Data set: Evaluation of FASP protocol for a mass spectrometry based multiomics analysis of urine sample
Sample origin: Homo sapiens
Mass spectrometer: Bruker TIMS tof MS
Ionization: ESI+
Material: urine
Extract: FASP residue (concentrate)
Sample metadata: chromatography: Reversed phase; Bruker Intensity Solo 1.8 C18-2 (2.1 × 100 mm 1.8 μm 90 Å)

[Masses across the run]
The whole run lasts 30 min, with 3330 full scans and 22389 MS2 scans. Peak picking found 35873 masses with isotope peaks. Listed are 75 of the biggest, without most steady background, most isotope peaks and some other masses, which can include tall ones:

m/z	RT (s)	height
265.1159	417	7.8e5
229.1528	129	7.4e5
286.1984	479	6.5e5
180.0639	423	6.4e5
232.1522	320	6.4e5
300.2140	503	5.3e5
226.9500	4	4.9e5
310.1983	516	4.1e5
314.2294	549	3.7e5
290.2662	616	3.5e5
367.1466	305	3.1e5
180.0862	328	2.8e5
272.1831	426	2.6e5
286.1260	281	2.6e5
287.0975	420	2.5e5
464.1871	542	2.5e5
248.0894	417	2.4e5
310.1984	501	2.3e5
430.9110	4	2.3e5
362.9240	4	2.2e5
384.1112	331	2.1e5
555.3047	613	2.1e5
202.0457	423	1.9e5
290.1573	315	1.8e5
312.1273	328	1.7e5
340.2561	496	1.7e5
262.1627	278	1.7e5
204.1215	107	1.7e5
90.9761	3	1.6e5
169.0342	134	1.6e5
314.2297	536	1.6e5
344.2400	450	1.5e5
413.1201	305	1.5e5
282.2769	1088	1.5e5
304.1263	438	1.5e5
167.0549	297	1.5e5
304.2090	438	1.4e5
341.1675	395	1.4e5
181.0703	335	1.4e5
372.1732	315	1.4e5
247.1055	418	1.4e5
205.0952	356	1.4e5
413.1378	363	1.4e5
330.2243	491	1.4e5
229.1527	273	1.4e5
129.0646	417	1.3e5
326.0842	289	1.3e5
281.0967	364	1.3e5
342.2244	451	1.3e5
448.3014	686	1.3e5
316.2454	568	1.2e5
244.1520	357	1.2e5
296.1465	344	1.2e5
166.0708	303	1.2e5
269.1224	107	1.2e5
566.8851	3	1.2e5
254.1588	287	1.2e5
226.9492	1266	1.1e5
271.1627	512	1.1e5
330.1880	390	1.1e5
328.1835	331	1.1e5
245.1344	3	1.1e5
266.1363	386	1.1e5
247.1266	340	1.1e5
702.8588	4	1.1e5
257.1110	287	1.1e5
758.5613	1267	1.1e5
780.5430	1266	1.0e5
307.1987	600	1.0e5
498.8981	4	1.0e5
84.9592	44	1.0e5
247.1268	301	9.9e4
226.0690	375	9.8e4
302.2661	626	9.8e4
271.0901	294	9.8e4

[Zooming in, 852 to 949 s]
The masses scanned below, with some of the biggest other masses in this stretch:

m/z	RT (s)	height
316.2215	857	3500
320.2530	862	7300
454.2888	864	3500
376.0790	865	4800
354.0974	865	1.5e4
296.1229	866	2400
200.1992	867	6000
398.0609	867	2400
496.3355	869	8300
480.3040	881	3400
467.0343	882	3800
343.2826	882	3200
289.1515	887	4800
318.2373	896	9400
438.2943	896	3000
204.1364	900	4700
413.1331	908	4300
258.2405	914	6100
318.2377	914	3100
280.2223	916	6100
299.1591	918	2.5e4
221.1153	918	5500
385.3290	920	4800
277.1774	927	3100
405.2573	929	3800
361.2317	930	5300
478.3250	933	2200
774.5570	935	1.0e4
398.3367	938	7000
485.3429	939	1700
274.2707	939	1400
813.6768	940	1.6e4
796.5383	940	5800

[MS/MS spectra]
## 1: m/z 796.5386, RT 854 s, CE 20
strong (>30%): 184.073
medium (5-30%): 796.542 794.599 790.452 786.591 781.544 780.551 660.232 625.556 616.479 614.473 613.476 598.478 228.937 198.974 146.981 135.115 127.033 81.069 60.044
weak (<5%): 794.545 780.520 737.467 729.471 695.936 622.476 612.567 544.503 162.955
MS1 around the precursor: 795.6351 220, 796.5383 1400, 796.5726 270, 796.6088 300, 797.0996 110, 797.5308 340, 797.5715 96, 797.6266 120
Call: Tentative composition C42H80NNaO9P+. Confidence 0.63.
Peak formulas, by exact mass: m/z 60.044 C2H6NO+; m/z 81.069 C6H9+; m/z 135.115 C10H15+; m/z 146.981 C2H5NaO4P+; m/z 198.974 C5H5NaO5P+; m/z 612.567 C41H74NO2+; m/z 616.479 C36H68NNaO3P+; m/z 622.476 C33H69NO7P+; m/z 737.467 C39H71NaO9P+ loss of C3H9N; m/z 796.542 precursor

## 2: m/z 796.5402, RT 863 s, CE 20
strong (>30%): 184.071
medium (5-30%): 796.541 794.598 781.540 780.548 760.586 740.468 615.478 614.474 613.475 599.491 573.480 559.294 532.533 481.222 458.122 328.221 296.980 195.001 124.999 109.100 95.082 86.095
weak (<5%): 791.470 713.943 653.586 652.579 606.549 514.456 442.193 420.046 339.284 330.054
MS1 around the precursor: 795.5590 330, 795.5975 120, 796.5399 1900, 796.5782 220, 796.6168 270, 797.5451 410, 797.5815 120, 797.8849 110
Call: C44H79NO9P+; most likely C44H78NO9P as [M+H]+. No structure assigned. Confidence 0.74.
Peak formulas, by exact mass: m/z 86.095 C5H12N+; m/z 109.100 C8H13+; m/z 124.999 C2H6O4P+; m/z 184.071 C5H15NO4P+; m/z 613.475 C32H70O8P+; m/z 614.474 C38H64NO5+; m/z 796.541 precursor

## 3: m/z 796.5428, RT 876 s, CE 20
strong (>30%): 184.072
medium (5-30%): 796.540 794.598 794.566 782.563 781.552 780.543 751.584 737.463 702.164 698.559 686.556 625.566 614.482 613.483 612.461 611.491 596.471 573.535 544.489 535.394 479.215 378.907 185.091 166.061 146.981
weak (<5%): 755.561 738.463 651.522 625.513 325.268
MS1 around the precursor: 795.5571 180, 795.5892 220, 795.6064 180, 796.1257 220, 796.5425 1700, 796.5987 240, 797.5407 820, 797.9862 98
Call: Tentative composition C44H79NO9P+. A better scan would help confirm this. Confidence 0.72.
Peak formulas, by exact mass: m/z 166.061 C5H13NO3P+; m/z 184.072 C5H15NO4P+; m/z 185.091 C6H18O4P+; m/z 535.394 C32H55O6+; m/z 544.489 C32H66NO5+; m/z 796.540 precursor

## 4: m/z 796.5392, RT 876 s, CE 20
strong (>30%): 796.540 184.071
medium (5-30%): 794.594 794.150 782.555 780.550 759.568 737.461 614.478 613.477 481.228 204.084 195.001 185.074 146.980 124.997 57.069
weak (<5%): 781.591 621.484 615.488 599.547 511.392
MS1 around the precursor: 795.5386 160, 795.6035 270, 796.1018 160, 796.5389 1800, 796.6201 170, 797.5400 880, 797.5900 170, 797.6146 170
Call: Tentative composition C44H79NO9P+. A better scan would help confirm this. Confidence 0.72.
Peak formulas, by exact mass: m/z 57.069 C4H9+; m/z 184.071 C5H15NO4P+; m/z 621.484 C41H65O4+; m/z 796.540 precursor

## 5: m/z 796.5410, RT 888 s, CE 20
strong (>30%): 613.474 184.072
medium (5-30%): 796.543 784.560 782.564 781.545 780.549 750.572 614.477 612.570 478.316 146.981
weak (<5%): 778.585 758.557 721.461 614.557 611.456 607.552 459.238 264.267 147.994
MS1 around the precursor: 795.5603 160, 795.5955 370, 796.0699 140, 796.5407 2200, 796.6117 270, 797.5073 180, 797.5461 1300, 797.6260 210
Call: C44H79NO9P+; most likely C44H78NO9P as [M+H]+. No structure assigned. Confidence 0.74.
Peak formulas, by exact mass: m/z 184.072 C5H15NO4P+; m/z 264.267 C18H34N+; m/z 614.477 C39H67O3P+•; m/z 796.543 precursor

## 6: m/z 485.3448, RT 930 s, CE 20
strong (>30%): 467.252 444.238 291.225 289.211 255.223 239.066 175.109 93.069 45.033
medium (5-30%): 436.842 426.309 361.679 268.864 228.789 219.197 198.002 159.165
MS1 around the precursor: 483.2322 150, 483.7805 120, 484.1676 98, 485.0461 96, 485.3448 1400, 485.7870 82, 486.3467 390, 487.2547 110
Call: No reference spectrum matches. No formula scored well. Low-mass fragments fit 93.069 C7H9+, 45.033 C2H5O+.

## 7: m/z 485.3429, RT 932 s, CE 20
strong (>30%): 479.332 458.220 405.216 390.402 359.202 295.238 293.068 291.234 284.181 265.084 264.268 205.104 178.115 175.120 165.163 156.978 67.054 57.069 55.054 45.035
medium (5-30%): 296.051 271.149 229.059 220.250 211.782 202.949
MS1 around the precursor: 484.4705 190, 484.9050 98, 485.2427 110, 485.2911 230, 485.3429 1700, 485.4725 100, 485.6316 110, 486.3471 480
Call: Tentative composition C27H49O7+. Some main peaks are unassigned, so the spectrum may be mixed.

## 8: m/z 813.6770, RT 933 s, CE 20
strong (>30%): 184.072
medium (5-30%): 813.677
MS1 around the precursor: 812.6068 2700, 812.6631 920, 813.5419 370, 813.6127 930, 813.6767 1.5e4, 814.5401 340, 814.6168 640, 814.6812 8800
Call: Level 3: SM 42:2;O2 | C47H93N2O6P | [M+H]+.
Peak formulas, by exact mass: m/z 184.072 C5H15NO4P+; m/z 813.677 precursor

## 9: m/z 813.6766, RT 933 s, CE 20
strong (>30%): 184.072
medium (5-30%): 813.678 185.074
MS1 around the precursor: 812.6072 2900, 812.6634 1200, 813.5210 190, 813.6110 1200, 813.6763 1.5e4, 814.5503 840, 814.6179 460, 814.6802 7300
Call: sphingomyelin; SM 42:2;O2; C47H93N2O6P; [M+H]+.
Peak formulas, by exact mass: m/z 184.072 C5H15NO4P+; m/z 813.678 precursor

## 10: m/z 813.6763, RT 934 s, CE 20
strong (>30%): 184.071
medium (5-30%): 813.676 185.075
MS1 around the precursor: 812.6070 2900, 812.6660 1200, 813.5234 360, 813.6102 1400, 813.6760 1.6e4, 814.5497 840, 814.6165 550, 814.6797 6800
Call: Fragments are those of a sphingomyelin. Mass fits SM 42:2;O2, C47H93N2O6P, as [M+H]+.
Peak formulas, by exact mass: m/z 184.071 C5H15NO4P+; m/z 813.676 precursor

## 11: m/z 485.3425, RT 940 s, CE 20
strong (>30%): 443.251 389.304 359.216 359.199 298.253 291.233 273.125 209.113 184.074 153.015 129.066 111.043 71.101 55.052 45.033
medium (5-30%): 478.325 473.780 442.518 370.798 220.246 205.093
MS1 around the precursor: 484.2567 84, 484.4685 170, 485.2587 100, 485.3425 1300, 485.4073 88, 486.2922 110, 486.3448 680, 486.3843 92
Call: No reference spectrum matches. No formula scored well. Low-mass fragments fit 111.043 C6H7O2+, 45.033 C2H5O+.

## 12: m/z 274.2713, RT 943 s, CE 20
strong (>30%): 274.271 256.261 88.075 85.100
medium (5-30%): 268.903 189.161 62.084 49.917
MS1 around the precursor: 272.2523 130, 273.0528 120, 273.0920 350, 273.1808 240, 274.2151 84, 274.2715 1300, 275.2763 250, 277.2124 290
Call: Composition C16H36NO2+; not identified further. Confidence 1.00.
Peak formulas, by exact mass: m/z 85.100 C6H13+; m/z 88.075 C4H10NO+; m/z 256.261 C16H34NO+ loss of H2O; m/z 274.271 precursor

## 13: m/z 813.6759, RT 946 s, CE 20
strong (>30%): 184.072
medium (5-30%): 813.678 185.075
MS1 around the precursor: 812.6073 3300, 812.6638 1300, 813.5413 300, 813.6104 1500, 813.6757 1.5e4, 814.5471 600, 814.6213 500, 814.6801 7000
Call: Level 3: SM 42:2;O2 | C47H93N2O6P | [M+H]+.
Peak formulas, by exact mass: m/z 184.072 C5H15NO4P+; m/z 813.678 precursor

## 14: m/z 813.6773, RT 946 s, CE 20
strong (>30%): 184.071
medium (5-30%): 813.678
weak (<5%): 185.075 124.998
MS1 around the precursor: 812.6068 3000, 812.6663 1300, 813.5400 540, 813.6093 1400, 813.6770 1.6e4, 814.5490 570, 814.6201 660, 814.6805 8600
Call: Lipid: SM 42:2;O2 (C47H93N2O6P, [M+H]+).
Peak formulas, by exact mass: m/z 124.998 C2H6O4P+; m/z 184.071 C5H15NO4P+; m/z 813.678 precursor

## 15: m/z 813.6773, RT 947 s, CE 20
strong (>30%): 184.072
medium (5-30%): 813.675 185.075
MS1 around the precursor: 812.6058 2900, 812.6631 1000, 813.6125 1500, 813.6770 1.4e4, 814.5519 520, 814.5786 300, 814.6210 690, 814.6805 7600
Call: Level 3: SM 42:2;O2 | C47H93N2O6P | [M+H]+.
Peak formulas, by exact mass: m/z 184.072 C5H15NO4P+; m/z 813.675 precursor

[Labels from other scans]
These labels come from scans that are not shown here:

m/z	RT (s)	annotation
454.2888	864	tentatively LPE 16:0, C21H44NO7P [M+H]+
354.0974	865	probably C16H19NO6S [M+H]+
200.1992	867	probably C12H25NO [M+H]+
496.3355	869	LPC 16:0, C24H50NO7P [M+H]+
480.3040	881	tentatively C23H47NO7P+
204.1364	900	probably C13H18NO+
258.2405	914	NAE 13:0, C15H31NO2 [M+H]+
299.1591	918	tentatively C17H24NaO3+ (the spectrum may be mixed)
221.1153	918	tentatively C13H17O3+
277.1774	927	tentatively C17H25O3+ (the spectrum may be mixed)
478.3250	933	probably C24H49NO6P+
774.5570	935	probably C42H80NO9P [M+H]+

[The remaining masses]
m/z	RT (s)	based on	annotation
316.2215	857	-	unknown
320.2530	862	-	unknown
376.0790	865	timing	probably [M+Na]+ of the molecule that gives 354.0974 (C16H19NO6S)
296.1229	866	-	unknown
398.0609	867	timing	probably [M+2Na-H]+ of the molecule that gives 354.0974 (C16H19NO6S)
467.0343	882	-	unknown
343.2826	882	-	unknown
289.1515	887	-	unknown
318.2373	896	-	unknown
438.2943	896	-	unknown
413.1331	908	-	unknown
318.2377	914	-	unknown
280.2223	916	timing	probably [M+Na]+ of the molecule that gives 258.2405 (NAE 13:0)
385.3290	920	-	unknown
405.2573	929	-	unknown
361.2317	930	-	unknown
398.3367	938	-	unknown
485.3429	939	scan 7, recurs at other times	tentatively C27H49O7+ (the spectrum may be mixed) (perhaps background, or a peak's tail)
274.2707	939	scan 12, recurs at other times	C16H36NO2+ (perhaps background, or a peak's tail)
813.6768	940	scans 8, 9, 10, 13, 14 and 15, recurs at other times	SM 42:2;O2, C47H93N2O6P [M+H]+ (perhaps background, or a peak's tail)
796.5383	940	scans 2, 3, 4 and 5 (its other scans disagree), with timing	probably C44H78NO9P [M+H]+, though it may just be [M+Na]+ of the molecule that gives 774.5570 (C42H80NO9P)

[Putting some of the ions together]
- At 865 s, 3 masses probably come from one molecule, C16H19NO6S: 354.0974 [M+H]+, 376.0790 [M+Na]+ and 398.0609 [M+2Na-H]+.
- At 914 s, 2 masses probably come from one molecule, NAE 13:0 (C15H31NO2): 258.2405 [M+H]+ and 280.2223 [M+Na]+.